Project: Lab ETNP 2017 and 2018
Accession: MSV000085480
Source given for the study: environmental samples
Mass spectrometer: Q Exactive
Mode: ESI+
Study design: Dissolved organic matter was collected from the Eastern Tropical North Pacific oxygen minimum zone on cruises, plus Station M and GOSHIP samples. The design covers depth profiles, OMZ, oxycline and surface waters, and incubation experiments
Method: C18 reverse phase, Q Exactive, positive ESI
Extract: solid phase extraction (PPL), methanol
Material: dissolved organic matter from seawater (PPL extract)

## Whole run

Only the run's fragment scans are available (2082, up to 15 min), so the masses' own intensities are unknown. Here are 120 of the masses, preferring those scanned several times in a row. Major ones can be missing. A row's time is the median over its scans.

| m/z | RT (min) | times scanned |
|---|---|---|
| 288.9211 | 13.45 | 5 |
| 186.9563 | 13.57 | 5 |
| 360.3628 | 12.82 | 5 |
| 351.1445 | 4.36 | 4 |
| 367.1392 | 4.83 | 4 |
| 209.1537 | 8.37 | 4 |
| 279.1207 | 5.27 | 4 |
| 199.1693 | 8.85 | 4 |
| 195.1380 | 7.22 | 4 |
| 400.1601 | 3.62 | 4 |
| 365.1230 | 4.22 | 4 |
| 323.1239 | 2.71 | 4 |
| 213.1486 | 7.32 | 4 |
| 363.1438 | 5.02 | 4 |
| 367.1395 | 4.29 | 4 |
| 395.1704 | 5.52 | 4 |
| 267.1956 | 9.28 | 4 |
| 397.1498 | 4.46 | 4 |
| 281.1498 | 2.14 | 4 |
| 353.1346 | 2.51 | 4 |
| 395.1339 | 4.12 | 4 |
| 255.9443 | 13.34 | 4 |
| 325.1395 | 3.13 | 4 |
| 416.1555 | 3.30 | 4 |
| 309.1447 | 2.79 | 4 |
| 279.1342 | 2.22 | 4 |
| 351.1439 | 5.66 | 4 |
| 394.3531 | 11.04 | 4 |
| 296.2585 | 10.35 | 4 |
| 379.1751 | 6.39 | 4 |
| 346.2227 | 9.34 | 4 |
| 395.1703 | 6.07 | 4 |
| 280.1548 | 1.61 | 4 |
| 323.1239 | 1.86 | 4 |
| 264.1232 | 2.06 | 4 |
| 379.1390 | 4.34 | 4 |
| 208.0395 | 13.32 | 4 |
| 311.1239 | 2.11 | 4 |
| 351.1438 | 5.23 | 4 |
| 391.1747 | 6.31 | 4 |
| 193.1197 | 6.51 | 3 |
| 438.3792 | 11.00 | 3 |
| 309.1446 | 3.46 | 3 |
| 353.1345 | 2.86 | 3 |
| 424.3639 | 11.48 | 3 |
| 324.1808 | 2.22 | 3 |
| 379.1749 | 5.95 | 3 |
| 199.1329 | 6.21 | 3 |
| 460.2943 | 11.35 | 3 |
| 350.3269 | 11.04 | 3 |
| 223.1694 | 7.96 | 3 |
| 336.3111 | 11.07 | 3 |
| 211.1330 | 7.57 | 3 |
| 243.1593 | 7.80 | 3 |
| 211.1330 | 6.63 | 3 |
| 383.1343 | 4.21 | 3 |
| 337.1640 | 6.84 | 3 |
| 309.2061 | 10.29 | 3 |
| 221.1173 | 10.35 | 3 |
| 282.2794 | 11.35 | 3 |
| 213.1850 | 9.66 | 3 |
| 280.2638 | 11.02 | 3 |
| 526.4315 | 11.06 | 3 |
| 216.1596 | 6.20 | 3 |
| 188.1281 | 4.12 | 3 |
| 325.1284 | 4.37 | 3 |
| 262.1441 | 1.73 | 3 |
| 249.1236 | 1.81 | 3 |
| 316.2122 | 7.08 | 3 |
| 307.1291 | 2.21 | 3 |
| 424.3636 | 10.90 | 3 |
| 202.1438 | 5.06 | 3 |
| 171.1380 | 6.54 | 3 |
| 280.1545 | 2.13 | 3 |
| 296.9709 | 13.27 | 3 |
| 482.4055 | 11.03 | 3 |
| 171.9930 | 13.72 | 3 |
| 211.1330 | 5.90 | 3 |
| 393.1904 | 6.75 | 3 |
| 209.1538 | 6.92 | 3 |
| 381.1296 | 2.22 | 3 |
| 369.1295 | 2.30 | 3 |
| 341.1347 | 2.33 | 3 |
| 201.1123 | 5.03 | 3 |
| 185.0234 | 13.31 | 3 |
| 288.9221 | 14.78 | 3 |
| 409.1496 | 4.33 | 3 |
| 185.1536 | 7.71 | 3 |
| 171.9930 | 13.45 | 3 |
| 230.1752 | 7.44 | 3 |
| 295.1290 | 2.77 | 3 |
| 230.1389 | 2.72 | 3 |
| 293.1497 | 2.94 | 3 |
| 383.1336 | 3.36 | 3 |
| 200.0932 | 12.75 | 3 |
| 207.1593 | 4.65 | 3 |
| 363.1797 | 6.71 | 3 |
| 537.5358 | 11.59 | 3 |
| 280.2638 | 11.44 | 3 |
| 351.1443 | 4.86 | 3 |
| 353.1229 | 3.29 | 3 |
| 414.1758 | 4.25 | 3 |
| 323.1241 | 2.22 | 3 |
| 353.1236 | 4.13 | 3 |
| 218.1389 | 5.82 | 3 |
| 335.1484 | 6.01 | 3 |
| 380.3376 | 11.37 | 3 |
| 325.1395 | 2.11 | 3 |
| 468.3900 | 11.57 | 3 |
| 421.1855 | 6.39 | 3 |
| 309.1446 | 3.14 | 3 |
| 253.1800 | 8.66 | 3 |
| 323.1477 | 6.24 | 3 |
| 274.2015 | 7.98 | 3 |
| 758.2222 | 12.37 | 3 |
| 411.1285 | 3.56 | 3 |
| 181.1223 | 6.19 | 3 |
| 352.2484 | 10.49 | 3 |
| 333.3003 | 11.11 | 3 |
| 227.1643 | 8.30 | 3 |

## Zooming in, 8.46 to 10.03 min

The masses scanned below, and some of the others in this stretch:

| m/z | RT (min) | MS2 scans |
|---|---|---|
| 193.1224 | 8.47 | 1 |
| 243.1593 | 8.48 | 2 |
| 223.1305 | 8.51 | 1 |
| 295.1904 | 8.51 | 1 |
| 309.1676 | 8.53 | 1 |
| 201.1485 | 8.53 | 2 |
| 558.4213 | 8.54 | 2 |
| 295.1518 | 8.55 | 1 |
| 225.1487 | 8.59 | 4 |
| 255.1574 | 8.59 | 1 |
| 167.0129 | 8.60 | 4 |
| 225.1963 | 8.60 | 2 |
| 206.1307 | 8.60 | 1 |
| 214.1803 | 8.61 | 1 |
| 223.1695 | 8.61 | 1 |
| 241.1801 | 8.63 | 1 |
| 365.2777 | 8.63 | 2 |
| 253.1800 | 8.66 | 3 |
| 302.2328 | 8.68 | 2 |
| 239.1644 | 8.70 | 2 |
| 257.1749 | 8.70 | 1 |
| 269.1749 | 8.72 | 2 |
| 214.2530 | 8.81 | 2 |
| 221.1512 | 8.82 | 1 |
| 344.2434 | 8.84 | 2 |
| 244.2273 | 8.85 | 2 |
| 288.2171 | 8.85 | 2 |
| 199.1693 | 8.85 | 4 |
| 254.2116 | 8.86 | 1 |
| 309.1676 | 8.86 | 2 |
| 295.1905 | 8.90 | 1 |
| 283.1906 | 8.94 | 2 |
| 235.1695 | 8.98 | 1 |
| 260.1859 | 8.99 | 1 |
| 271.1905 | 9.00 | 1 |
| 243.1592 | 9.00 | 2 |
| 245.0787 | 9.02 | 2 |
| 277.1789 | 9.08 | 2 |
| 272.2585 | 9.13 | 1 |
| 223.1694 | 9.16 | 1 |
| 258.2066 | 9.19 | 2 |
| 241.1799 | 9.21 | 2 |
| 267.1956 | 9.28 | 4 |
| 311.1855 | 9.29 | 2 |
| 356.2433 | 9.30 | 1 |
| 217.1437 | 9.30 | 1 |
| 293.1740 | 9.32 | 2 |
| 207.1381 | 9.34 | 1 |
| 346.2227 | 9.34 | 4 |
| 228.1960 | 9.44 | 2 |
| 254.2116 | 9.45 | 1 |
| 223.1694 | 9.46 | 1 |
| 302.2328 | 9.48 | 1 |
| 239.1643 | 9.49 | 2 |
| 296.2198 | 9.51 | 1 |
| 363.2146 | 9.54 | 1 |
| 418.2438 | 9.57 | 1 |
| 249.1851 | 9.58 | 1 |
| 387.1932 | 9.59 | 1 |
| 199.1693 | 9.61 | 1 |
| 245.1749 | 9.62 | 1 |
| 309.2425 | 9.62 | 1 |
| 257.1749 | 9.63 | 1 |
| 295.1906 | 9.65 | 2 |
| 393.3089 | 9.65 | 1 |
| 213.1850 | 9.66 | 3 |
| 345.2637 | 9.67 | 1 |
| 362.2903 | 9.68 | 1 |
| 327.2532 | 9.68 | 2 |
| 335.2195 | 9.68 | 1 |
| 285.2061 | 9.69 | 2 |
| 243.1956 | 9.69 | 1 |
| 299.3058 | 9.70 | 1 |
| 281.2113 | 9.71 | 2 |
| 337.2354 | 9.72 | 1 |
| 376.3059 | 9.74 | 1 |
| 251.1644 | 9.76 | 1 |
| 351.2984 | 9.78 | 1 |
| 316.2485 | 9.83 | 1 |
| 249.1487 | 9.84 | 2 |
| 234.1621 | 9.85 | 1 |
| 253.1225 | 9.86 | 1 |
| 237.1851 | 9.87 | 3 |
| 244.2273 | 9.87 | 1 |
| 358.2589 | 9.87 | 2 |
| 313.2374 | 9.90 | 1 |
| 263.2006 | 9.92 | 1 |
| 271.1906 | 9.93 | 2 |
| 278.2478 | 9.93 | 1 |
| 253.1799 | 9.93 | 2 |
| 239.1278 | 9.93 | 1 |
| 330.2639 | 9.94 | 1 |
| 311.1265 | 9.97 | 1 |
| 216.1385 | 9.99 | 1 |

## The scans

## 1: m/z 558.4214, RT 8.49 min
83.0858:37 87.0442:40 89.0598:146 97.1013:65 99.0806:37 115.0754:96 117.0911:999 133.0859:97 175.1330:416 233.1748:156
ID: [M+NH4]+ of C27H56O10; a weak lead is PPG (9), CC(O)COC(C)COC(C)COC(C)COC(C)COC(C)COC(C)COC(C)COC(C)CO or something close to it. Confidence 0.61.
Annotated peaks:
- 89.0598 = C4H9O2+
- 97.1013 = C7H13+
- 115.0754 = C6H11O2+
- 117.0911 = C6H13O2+
- 133.0859 = C6H13O3+
- 175.1330 = C9H19O3+
- 233.1748 = C12H25O4+
Possible structures for C27H56O10 [M+NH4]+ (probability):
- PPG (9), CC(O)COC(C)COC(C)COC(C)COC(C)COC(C)COC(C)COC(C)COC(C)CO: 36%
- none of these: 64%

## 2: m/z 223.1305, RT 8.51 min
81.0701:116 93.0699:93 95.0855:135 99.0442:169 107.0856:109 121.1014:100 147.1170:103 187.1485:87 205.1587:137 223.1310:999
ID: Tentative composition C11H20NaO3+. Confidence 0.65.
Annotated peaks:
- 81.0701 = C6H9+
- 93.0699 = C7H9+
- 95.0855 = C7H11+
- 99.0442 = C5H7O2+
- 107.0856 = C8H11+
- 121.1014 = C9H13+
- 147.1170 = C11H15+
- 223.1310 = C11H20NaO3+ precursor

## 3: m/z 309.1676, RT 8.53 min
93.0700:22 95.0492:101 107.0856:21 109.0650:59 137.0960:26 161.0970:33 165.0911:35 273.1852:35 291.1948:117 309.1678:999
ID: Composition C15H26NaO5+; not identified further. This ion alone may not settle the call. Confidence 0.95.
Annotated peaks:
- 93.0700 = C7H9+
- 95.0492 = C6H7O+
- 107.0856 = C8H11+
- 109.0650 = C7H9O+
- 137.0960 = C9H13O+
- 161.0970 = C11H13O+
- 165.0911 = C10H13O2+
- 309.1678 = C15H26NaO5+ precursor

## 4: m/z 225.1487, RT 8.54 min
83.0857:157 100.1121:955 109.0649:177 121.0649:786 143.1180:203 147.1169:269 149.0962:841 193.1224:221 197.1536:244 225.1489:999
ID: C13H21O3+; most likely C13H20O3 as [M+H]+. No structure assigned. Confidence 0.84.
Annotated peaks:
- 83.0857 = C6H11+
- 109.0649 = C7H9O+
- 121.0649 = C8H9O+
- 147.1169 = C11H15+ (C2H6O3 lost)
- 149.0962 = C10H13O+ (C3H8O2 lost)
- 193.1224 = C12H17O2+ (CH4O lost)
- 197.1536 = C12H21O2+ (CO lost)
- 225.1489 = C13H21O3+ precursor

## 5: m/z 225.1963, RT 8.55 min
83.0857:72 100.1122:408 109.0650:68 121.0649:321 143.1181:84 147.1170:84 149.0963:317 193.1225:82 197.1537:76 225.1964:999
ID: [M+H]+ of C13H24N2O; probably Dicyclohexylurea, O=C(NC1CCCCC1)NC1CCCCC1 or a near isomer. Confidence 0.77.
Annotated peaks:
- 83.0857 = C6H11+
- 100.1122 = C6H14N+
- 109.0650 = C7H9O+
- 121.0649 = C8H9O+
- 143.1181 = C7H15N2O+ (C6H10 lost)
- 147.1170 = C11H15+
- 225.1964 = C13H25N2O+ precursor
Possible structures for C13H24N2O [M+H]+ (probability):
- Dicyclohexylurea, O=C(NC1CCCCC1)NC1CCCCC1: 49%
- none of these: 51%

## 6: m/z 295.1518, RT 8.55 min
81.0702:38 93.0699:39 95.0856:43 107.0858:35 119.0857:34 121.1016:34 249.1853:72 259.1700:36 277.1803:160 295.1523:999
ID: Composition C14H24NaO5+; not identified further. This ion alone may not settle the call. Confidence 0.97.
Annotated peaks:
- 81.0702 = C6H9+
- 93.0699 = C7H9+
- 95.0856 = C7H11+
- 107.0858 = C8H11+
- 119.0857 = C9H11+
- 121.1016 = C9H13+
- 295.1523 = C14H24NaO5+ precursor

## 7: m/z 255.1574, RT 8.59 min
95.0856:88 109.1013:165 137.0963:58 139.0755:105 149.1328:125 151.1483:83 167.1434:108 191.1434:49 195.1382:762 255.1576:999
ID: Tentative composition C12H24NaO4+. This scan alone may not settle the call. Confidence 0.77.
Annotated peaks:
- 95.0856 = C7H11+
- 109.1013 = C8H13+
- 137.0963 = C9H13O+
- 139.0755 = C8H11O2+
- 149.1328 = C11H17+
- 151.1483 = C11H19+
- 167.1434 = C11H19O+
- 195.1382 = C12H19O2+
- 255.1576 = C12H24NaO4+ precursor

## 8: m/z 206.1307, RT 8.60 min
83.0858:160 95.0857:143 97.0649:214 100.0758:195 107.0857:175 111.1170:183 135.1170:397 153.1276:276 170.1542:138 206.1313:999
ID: Tentative composition C10H21ClNO+. Confidence 0.80.
Annotated peaks:
- 83.0858 = C6H11+
- 95.0857 = C7H11+
- 97.0649 = C6H9O+
- 100.0758 = C5H10NO+
- 107.0857 = C8H11+
- 111.1170 = C8H15+ (C2H6ClNO lost)
- 170.1542 = C10H20NO+ (HCl lost)
- 206.1313 = C10H21ClNO+ precursor

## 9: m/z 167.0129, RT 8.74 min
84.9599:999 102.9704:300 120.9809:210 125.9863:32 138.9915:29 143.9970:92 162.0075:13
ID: Likely inorganic or metal-containing ion. Confidence 0.80.

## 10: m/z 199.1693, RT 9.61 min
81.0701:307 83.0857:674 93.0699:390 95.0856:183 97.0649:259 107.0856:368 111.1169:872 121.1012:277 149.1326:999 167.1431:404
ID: C12H23O2+; most likely C12H22O2 as [M+H]+. No structure assigned. Confidence 0.73.
Annotated peaks:
- 81.0701 = C6H9+
- 83.0857 = C6H11+
- 93.0699 = C7H9+
- 95.0856 = C7H11+
- 97.0649 = C6H9O+
- 107.0856 = C8H11+
- 111.1169 = C8H15+ (C4H8O2 lost)
- 121.1012 = C9H13+
- 149.1326 = C11H17+
- 167.1431 = C11H19O+ (CH4O lost)

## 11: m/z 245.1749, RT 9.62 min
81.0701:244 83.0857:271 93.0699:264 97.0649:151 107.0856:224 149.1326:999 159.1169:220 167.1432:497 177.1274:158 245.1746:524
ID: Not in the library, but it fragments like Dodecanedioic acid (O=C(O)CCCCCCCCCCC(=O)O) offset by +14.0157 = +CH2. Formula C13H24O4, [M+H]+. Reads as one more CH2 (methylated form or homolog). The formula is firmer than the structure.
Annotated peaks:
- 81.0701 = C6H9+
- 83.0857 = C6H11+
- 93.0699 = C7H9+
- 97.0649 = C6H9O+
- 107.0856 = C8H11+
- 149.1326 = C11H17+
- 159.1169 = C12H15+
- 167.1432 = C11H19O+ (C2H6O3 lost)
- 177.1274 = C12H17O+
- 245.1746 = C13H25O4+ precursor

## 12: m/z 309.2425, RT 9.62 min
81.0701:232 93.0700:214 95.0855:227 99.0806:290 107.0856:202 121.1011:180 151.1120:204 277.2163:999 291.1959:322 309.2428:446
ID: Composition C19H33O3+; not identified further. Confidence 1.00.
Annotated peaks:
- 81.0701 = C6H9+
- 93.0700 = C7H9+
- 95.0855 = C7H11+
- 99.0806 = C6H11O+
- 107.0856 = C8H11+
- 121.1011 = C9H13+
- 151.1120 = C10H15O+
- 277.2163 = C18H29O2+ (CH4O lost)
- 309.2428 = C19H33O3+ precursor

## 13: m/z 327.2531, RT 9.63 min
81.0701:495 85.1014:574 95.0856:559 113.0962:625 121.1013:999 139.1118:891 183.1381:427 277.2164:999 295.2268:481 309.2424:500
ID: C19H35O4+; most likely C19H34O4 as [M+H]+. No structure assigned. Confidence 0.95.
Annotated peaks:
- 81.0701 = C6H9+
- 85.1014 = C6H13+
- 95.0856 = C7H11+
- 113.0962 = C7H13O+
- 121.1013 = C9H13+
- 139.1118 = C9H15O+
- 183.1381 = C11H19O2+
- 277.2164 = C18H29O2+
- 295.2268 = C18H31O3+ (CH4O lost)
- 309.2424 = C19H33O3+ (H2O lost)

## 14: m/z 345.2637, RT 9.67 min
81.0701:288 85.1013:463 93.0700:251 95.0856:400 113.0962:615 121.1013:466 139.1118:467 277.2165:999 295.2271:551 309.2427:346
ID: Tentatively the lipid FA 18:1;O3 methyl ester (C19H36O5, [M+H]+). Confidence 0.54.
Annotated peaks:
- 81.0701 = C6H9+
- 85.1013 = C6H13+
- 93.0700 = C7H9+
- 95.0856 = C7H11+
- 113.0962 = C7H13O+
- 121.1013 = C9H13+
- 139.1118 = C9H15O+
- 277.2165 = C18H29O2+
- 295.2271 = C18H31O3+
- 309.2427 = C19H33O3+ (2 H2O lost)

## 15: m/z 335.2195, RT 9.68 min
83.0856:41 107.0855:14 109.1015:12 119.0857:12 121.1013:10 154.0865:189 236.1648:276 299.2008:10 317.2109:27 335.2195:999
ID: Tentative composition C18H32NaO4+. This scan alone may not settle the call.

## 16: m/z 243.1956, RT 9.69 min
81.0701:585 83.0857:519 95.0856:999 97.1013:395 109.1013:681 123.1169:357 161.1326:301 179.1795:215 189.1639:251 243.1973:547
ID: Level 3: related to the [M+H-H2O]+ ion of Brassylic acid, O=C(O)CCCCCCCCCCCC(=O)O, with +CH4 (+16.0313 Da). That gives C14H27O3+. The scaffold is a hypothesis.
Annotated peaks:
- 81.0701 = C6H9+
- 83.0857 = C6H11+
- 95.0856 = C7H11+
- 97.1013 = C7H13+
- 109.1013 = C8H13+
- 123.1169 = C9H15+
- 161.1326 = C12H17+
- 179.1795 = C13H23+ (CH2O2 + H2O lost)
- 189.1639 = C14H21+ (3 H2O lost)
- 243.1973 = C14H27O3+ precursor

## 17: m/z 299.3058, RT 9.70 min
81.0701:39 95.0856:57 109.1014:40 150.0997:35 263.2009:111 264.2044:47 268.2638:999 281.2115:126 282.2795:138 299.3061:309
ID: [M+H]+ of C18H38N2O; a weak lead is N-[3-(methylamino)propyl]tetradecanamide, CCCCCCCCCCCCCC(=O)NCCCNC or something close to it. Confidence 0.62.
Annotated peaks:
- 95.0856 = C7H11+
- 109.1014 = C8H13+
- 268.2638 = C17H34NO+ (CH5N lost)
- 282.2795 = C18H36NO+ (NH3 lost)
- 299.3061 = C18H39N2O+ precursor

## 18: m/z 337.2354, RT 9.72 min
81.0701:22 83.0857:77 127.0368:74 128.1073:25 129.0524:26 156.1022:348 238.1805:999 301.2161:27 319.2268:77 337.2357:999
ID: Composition C18H34NaO4+; not identified further. This ion alone may not settle the call. Much of the strong signal is not assigned to this ion.

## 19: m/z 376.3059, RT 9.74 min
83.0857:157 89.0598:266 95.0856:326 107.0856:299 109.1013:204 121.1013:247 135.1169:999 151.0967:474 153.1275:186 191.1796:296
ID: C20H42NO5+; most likely C20H38O5 as [M+NH4]+. No structure assigned. Confidence 0.89.
Annotated peaks:
- 83.0857 = C6H11+
- 95.0856 = C7H11+
- 107.0856 = C8H11+
- 109.1013 = C8H13+
- 121.1013 = C9H13+
- 135.1169 = C10H15+
- 151.0967 = C6H15O4+
- 153.1275 = C10H17O+
- 191.1796 = C14H23+

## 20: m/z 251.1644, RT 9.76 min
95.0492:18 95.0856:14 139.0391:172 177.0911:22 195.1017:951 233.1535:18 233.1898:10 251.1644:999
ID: Tentatively 3,5-Di-Tert-Butyl-4-Hydroxybenzoic Acid, CC(C)(C)c1cc(C(=O)O)cc(C(C)(C)C)c1O (C15H22O3, [M+H]+). Confidence 0.57.
Annotated peaks:
- 139.0391 = C7H7O3+
- 195.1017 = C11H15O3+ (C4H8 lost)
- 251.1644 = C15H23O3+ precursor
Possible structures for C15H22O3 [M+H]+ (probability):
- 3,5-Di-Tert-Butyl-4-Hydroxybenzoic Acid, CC(C)(C)c1cc(C(=O)O)cc(C(C)(C)C)c1O: 57%
- none of these: 43%

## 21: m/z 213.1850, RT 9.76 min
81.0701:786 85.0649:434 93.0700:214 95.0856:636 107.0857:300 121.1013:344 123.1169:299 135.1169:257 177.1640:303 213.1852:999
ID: C13H25O2+; most likely C13H24O2 as [M+H]+. No structure assigned. Confidence 0.91.
Annotated peaks:
- 81.0701 = C6H9+
- 85.0649 = C5H9O+
- 93.0700 = C7H9+
- 95.0856 = C7H11+
- 107.0857 = C8H11+
- 123.1169 = C9H15+ (C4H10O2 lost)
- 135.1169 = C10H15+
- 177.1640 = C13H21+ (2 H2O lost)
- 213.1852 = C13H25O2+ precursor

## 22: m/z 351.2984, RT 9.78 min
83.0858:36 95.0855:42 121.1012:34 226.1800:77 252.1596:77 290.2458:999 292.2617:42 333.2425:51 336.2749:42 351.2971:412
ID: Tentative composition C19H40N2NaO2+. Confidence 0.68.
Annotated peaks:
- 95.0855 = C7H11+
- 226.1800 = C13H24NO2+
- 290.2458 = C17H33NNaO+ (C2H7NO lost)
- 292.2617 = C17H35NNaO+ (C2H5NO lost)
- 351.2971 = C19H40N2NaO2+ precursor

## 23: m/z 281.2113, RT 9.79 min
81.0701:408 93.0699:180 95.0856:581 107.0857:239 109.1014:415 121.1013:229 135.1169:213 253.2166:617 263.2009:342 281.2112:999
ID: Composition C17H29O3+; not identified further. Confidence 1.00.
Annotated peaks:
- 81.0701 = C6H9+
- 93.0699 = C7H9+
- 95.0856 = C7H11+
- 107.0857 = C8H11+
- 109.1014 = C8H13+
- 121.1013 = C9H13+
- 135.1169 = C10H15+
- 253.2166 = C16H29O2+ (CO lost)
- 263.2009 = C17H27O2+ (H2O lost)
- 281.2112 = C17H29O3+ precursor

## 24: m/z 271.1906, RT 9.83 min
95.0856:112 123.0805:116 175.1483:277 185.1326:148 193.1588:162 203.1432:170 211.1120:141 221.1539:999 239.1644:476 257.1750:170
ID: Tentatively the lipid FA 14:2;O2 methyl ester (C15H26O4, [M+H]+). Confidence 0.53.
Annotated peaks:
- 95.0856 = C7H11+
- 123.0805 = C8H11O+
- 175.1483 = C13H19+
- 185.1326 = C14H17+
- 193.1588 = C13H21O+ (C2H6O3 lost)
- 203.1432 = C14H19O+
- 221.1539 = C14H21O2+
- 239.1644 = C14H23O3+ (CH4O lost)
- 257.1750 = C14H25O4+ (CH2 lost)

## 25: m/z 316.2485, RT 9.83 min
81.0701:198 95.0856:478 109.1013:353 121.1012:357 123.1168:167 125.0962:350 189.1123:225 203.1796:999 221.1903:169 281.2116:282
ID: Composition C17H34NO4+; not identified further. Confidence 1.00.
Annotated peaks:
- 81.0701 = C6H9+
- 95.0856 = C7H11+
- 109.1013 = C8H13+
- 121.1012 = C9H13+
- 123.1168 = C9H15+
- 125.0962 = C8H13O+
- 189.1123 = C9H17O4+
- 203.1796 = C15H23+
- 221.1903 = C15H25O+
- 281.2116 = C17H29O3+ (H2O + NH3 lost)

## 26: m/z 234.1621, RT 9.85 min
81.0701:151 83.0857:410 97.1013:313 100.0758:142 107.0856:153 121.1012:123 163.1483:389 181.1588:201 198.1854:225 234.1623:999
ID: [M+H]+ of C12H24ClNO; a weak lead is 12-chlorododecanamide, NC(=O)CCCCCCCCCCCCl or something close to it. Confidence 0.68.
Annotated peaks:
- 81.0701 = C6H9+
- 83.0857 = C6H11+
- 97.1013 = C7H13+
- 100.0758 = C5H10NO+
- 107.0856 = C8H11+
- 121.1012 = C9H13+
- 198.1854 = C12H24NO+ (HCl lost)
- 234.1623 = C12H25ClNO+ precursor

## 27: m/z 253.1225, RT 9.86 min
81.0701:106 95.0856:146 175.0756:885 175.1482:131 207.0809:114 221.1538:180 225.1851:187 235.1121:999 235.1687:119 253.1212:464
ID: C17H17O2+; most likely C17H16O2 as [M+H]+. No structure assigned. This scan alone may not settle the call. Confidence 0.83.
Annotated peaks:
- 81.0701 = C6H9+
- 95.0856 = C7H11+
- 175.0756 = C11H11O2+ (C6H6 lost)
- 207.0809 = C15H11O+ (C2H6O lost)
- 235.1121 = C17H15O+ (H2O lost)
- 253.1212 = C17H17O2+ precursor

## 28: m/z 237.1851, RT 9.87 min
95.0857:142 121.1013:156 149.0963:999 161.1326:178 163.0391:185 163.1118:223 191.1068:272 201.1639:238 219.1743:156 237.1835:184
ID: Composition C15H25O2+; not identified further. Confidence 1.00.
Annotated peaks:
- 95.0857 = C7H11+
- 121.1013 = C9H13+
- 149.0963 = C10H13O+ (C5H12O lost)
- 161.1326 = C12H17+ (C3H8O2 lost)
- 163.1118 = C11H15O+ (C4H10O lost)
- 201.1639 = C15H21+ (2 H2O lost)
- 219.1743 = C15H23O+ (H2O lost)
- 237.1835 = C15H25O2+ precursor

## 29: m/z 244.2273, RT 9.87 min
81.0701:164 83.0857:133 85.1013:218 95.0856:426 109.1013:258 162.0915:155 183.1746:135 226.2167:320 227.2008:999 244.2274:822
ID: [M+H]+ of C14H29NO2; probably N-lauroylethanolamine, CCCCCCCCCCCC(=O)NCCO or a near isomer. Confidence 0.71.
Annotated peaks:
- 81.0701 = C6H9+
- 83.0857 = C6H11+
- 85.1013 = C6H13+
- 95.0856 = C7H11+
- 109.1013 = C8H13+
- 183.1746 = C12H23O+ (C2H7NO lost)
- 226.2167 = C14H28NO+ (H2O lost)
- 227.2008 = C14H27O2+ (NH3 lost)
- 244.2274 = C14H30NO2+ precursor

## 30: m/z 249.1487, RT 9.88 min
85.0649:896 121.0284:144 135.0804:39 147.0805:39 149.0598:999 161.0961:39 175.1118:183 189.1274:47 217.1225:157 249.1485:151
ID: Composition C15H21O3+; not identified further. Confidence 1.00.
Annotated peaks:
- 85.0649 = C5H9O+
- 121.0284 = C7H5O2+
- 149.0598 = C9H9O2+
- 175.1118 = C12H15O+ (C3H6O2 lost)
- 189.1274 = C13H17O+ (C2H4O2 lost)
- 217.1225 = C14H17O2+ (CH4O lost)
- 249.1485 = C15H21O3+ precursor

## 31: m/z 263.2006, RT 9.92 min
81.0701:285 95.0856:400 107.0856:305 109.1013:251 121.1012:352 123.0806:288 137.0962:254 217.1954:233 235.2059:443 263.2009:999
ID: Composition C17H27O2+; not identified further. Confidence 1.00.
Annotated peaks:
- 81.0701 = C6H9+
- 95.0856 = C7H11+
- 107.0856 = C8H11+
- 109.1013 = C8H13+
- 121.1012 = C9H13+
- 123.0806 = C8H11O+
- 137.0962 = C9H13O+
- 217.1954 = C16H25+ (CH2O2 lost)
- 235.2059 = C16H27O+ (CO lost)
- 263.2009 = C17H27O2+ precursor

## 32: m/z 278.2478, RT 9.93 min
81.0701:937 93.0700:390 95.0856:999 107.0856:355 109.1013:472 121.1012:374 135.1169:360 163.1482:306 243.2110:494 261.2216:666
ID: Composition C18H32NO+; not identified further. Confidence 0.96.
Annotated peaks:
- 81.0701 = C6H9+
- 93.0700 = C7H9+
- 95.0856 = C7H11+
- 107.0856 = C8H11+
- 109.1013 = C8H13+
- 121.1012 = C9H13+
- 135.1169 = C10H15+
- 163.1482 = C12H19+
- 243.2110 = C18H27+ (H2O + NH3 lost)
- 261.2216 = C18H29O+ (NH3 lost)

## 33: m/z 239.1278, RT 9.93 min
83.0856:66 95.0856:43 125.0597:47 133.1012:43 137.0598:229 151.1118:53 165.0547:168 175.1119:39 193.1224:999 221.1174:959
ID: Level 3: related to the [M+H]+ ion of a known compound, CC(C(=O)O)=C1CCC2(C)CCC(O)C(C)C2C1=O, with -C2H4 (-28.0313 Da). So [M+H]+ of C13H18O4. The formula is firmer than the structure.
Annotated peaks:
- 83.0856 = C6H11+
- 95.0856 = C7H11+
- 133.1012 = C10H13+
- 175.1119 = C12H15O+ (CH2O2 + H2O lost)
- 193.1224 = C12H17O2+ (CH2O2 lost)
- 221.1174 = C13H17O3+ (H2O lost)

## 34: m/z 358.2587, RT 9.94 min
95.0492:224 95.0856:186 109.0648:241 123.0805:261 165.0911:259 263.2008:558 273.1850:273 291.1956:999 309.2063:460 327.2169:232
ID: Composition C19H36NO5+; not identified further. Confidence 1.00.
Annotated peaks:
- 95.0492 = C6H7O+
- 95.0856 = C7H11+
- 109.0648 = C7H9O+
- 123.0805 = C8H11O+
- 165.0911 = C10H13O2+
- 263.2008 = C17H27O2+
- 273.1850 = C18H25O2+
- 291.1956 = C18H27O3+
- 309.2063 = C18H29O4+
- 327.2169 = C18H31O5+ (CH5N lost)

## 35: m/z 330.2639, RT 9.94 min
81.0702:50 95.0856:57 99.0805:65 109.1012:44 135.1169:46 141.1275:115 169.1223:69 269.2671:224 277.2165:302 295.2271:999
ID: C18H36NO4+; most likely C18H32O4 as [M+NH4]+. No structure assigned. Confidence 0.99.
Annotated peaks:
- 81.0702 = C6H9+
- 95.0856 = C7H11+
- 99.0805 = C6H11O+
- 109.1012 = C8H13+
- 135.1169 = C10H15+
- 141.1275 = C9H17O+
- 169.1223 = C10H17O2+
- 277.2165 = C18H29O2+ (2 H2O + NH3 lost)
- 295.2271 = C18H31O3+ (H2O + NH3 lost)
Possible structures for C18H32O4 [M+NH4]+ (probability):
- CCCCCC(=O)CCCC(=O)CCCCCCCC(=O)O (in silico): 7%
- none of these: 93%

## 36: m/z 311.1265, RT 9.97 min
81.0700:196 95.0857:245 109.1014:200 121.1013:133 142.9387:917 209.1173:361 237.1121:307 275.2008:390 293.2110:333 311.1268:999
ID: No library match. No formula scored well. Low-mass fragments fit 121.1013 C9H13+, 109.1014 C8H13+, 95.0857 C7H11+, 81.0700 C6H9+.

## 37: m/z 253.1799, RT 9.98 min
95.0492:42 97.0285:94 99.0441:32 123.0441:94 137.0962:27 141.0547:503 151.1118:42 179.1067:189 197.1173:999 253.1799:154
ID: C15H25O3+; most likely C15H24O3 as [M+H]+. No structure assigned. Confidence 0.94.
Annotated peaks:
- 95.0492 = C6H7O+
- 97.0285 = C5H5O2+
- 123.0441 = C7H7O2+
- 141.0547 = C7H9O3+
- 151.1118 = C10H15O+
- 179.1067 = C11H15O2+ (C4H10O lost)
- 197.1173 = C11H17O3+ (C4H8 lost)
- 253.1799 = C15H25O3+ precursor
Possible structures for C15H24O3 [M+H]+ (probability):
- 5,7-ditert-butyl-8-oxabicyclo[3.2.1]octane-3,6-dione, CC(C)(C)C1C(=O)C2(C(C)(C)C)CC(=O)CC1O2: 9%
- CC(C)(C)CC(=O)C=CC=CC(=O)OC(C)(C)C (in silico): 4%
- none of these: 87%

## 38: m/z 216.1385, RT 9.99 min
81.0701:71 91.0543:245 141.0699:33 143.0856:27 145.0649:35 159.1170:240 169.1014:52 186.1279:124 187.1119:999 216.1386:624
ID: C14H18NO+; most likely C14H17NO as [M+H]+. No structure assigned. Confidence 0.88.
Annotated peaks:
- 81.0701 = C6H9+
- 91.0543 = C7H7+
- 159.1170 = C12H15+ (C2H3NO lost)
- 169.1014 = C13H13+ (CH5NO lost)
- 186.1279 = C13H16N+ (CH2O lost)
- 187.1119 = C13H15O+ (CH3N lost)
- 216.1386 = C14H18NO+ precursor

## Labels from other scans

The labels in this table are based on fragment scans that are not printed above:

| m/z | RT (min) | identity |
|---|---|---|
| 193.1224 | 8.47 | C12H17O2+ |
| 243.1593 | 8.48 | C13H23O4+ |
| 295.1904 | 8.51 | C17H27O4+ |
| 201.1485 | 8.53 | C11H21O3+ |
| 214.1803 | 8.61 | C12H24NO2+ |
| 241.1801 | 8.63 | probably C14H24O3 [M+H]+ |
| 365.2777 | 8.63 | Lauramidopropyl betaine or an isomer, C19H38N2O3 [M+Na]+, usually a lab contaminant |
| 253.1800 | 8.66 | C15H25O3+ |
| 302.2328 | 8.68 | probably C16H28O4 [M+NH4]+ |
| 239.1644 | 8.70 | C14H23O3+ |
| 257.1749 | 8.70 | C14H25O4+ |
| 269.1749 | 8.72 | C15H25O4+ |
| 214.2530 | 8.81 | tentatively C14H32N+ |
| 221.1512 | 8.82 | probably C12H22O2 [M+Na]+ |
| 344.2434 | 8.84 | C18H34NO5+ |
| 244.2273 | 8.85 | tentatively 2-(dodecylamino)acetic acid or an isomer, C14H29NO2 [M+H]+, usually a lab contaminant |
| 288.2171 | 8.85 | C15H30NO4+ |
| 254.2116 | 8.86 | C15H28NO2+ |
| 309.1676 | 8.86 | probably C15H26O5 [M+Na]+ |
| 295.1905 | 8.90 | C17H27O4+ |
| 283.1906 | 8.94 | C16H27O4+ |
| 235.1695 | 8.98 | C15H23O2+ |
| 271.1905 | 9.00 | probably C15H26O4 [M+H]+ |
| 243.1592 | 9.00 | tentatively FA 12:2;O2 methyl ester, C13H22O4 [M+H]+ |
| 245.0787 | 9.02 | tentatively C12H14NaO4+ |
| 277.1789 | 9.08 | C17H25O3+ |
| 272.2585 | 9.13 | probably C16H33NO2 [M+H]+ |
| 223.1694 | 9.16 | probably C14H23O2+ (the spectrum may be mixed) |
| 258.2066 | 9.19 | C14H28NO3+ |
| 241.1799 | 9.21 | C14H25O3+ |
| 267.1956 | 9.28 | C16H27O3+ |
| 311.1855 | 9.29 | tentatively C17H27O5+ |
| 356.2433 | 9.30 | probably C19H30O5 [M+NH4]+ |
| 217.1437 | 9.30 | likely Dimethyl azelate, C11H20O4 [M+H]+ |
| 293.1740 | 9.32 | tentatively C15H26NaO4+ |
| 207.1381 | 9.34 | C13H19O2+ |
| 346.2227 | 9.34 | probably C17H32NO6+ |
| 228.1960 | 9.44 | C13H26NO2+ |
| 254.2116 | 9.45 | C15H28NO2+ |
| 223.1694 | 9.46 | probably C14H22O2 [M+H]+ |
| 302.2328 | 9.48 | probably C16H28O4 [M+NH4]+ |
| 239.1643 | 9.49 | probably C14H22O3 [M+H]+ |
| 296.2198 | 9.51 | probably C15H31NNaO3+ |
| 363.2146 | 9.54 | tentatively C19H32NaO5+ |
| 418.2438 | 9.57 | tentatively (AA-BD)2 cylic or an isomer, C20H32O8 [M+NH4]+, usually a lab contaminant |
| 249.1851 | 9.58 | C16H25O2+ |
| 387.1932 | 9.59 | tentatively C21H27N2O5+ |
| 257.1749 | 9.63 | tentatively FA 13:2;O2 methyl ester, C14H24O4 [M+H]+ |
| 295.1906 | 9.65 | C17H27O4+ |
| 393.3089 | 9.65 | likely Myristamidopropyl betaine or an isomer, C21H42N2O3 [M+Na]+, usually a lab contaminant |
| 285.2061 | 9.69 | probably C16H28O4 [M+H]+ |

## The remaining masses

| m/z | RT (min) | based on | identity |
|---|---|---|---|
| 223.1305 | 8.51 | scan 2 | tentatively C11H20NaO3+ |
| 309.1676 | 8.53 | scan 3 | probably C15H26NaO5+ |
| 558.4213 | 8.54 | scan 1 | tentatively PPG (9) or an isomer, C27H56O10 [M+NH4]+, usually a lab contaminant |
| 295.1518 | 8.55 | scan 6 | probably C14H24NaO5+ |
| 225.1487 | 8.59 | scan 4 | probably C13H20O3 [M+H]+ |
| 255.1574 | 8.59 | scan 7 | tentatively C12H24NaO4+ |
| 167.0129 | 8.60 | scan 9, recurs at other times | probably an inorganic or metal-containing ion (perhaps background, or a peak's tail) |
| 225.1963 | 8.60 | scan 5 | likely Dicyclohexylurea or an isomer, C13H24N2O [M+H]+, usually a lab contaminant |
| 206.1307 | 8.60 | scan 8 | tentatively C10H21ClNO+ |
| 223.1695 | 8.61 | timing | probably [M+H-H2O]+ of the molecule that gives 241.1801 (C14H24O3) |
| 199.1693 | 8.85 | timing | probably [M+H]+ of the molecule that gives 221.1512 (C12H22O2) |
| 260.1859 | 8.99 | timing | probably [M+NH4]+ of the molecule that gives 243.1592 (tentatively FA 12:2;O2 methyl ester) |
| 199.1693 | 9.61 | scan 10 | probably C12H22O2 [M+H]+ |
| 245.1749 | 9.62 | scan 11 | probably C13H24O4 [M+H]+ |
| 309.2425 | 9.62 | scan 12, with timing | probably [M+H-2H2O]+ of the molecule that gives 345.2637 (tentatively FA 18:1;O3 methyl ester) |
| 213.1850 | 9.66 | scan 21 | probably C13H24O2 [M+H]+ |
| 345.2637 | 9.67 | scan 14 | tentatively FA 18:1;O3 methyl ester, C19H36O5 [M+H]+ |
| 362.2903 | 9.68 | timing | probably [M+NH4]+ of the molecule that gives 345.2637 (tentatively FA 18:1;O3 methyl ester) |
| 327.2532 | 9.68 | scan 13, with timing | probably [M+H-H2O]+ of the molecule that gives 345.2637 (tentatively FA 18:1;O3 methyl ester) |
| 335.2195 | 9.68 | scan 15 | tentatively C18H32NaO4+ |
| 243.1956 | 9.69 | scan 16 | C14H27O3+ |
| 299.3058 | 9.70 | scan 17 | tentatively N-[3-(methylamino)propyl]tetradecanamide or an isomer, C18H38N2O [M+H]+, usually a lab contaminant |
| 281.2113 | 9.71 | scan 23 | C17H29O3+ |
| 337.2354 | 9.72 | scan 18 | probably C18H34NaO4+ (the spectrum may be mixed) |
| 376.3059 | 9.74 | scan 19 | probably C20H38O5 [M+NH4]+ |
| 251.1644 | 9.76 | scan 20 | tentatively 3,5-Di-Tert-Butyl-4-Hydroxybenzoic Acid, C15H22O3 [M+H]+, usually a lab contaminant |
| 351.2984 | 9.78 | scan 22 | tentatively C19H40N2NaO2+ |
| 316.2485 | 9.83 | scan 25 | C17H34NO4+ |
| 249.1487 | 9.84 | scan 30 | C15H21O3+ |
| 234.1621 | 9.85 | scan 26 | tentatively 12-chlorododecanamide or an isomer, C12H24ClNO [M+H]+ |
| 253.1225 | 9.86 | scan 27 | probably C17H16O2 [M+H]+ |
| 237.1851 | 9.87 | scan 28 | C15H25O2+ |
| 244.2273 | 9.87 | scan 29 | likely N-lauroylethanolamine or an isomer, C14H29NO2 [M+H]+ |
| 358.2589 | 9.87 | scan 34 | C19H36NO5+ |
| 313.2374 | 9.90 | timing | probably [M+H]+ of the molecule that gives 330.2639 (C18H32O4) |
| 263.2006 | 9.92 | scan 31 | C17H27O2+ |
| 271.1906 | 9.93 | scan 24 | tentatively FA 14:2;O2 methyl ester, C15H26O4 [M+H]+ |
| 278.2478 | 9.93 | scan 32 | C18H32NO+ |
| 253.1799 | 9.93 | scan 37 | probably C15H24O3 [M+H]+ |
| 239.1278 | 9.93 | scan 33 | probably C13H18O4 [M+H]+ |
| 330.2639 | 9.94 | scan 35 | probably C18H32O4 [M+NH4]+ |
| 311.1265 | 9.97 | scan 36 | not assigned |
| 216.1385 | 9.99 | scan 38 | probably C14H17NO [M+H]+ |

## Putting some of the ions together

- At 8.63 min, 2 masses probably come from one molecule, C14H24O3: 241.1801 [M+H]+ and 223.1695 [M+H-H2O]+.
- At 8.82 min, 2 masses probably come from one molecule, C12H22O2: 221.1512 [M+Na]+ and 199.1693 [M+H]+.
- At 9.00 min, 2 masses probably come from one molecule, tentatively FA 12:2;O2 methyl ester (C13H22O4): 243.1592 [M+H]+ and 260.1859 [M+NH4]+.
- At 9.67 min, 4 masses probably come from one molecule, tentatively FA 18:1;O3 methyl ester (C19H36O5): 345.2637 [M+H]+, 362.2903 [M+NH4]+, 327.2532 [M+H-H2O]+ and 309.2425 [M+H-2H2O]+.
- At 9.94 min, 2 masses probably come from one molecule, C18H32O4: 330.2639 [M+NH4]+ and 313.2374 [M+H]+.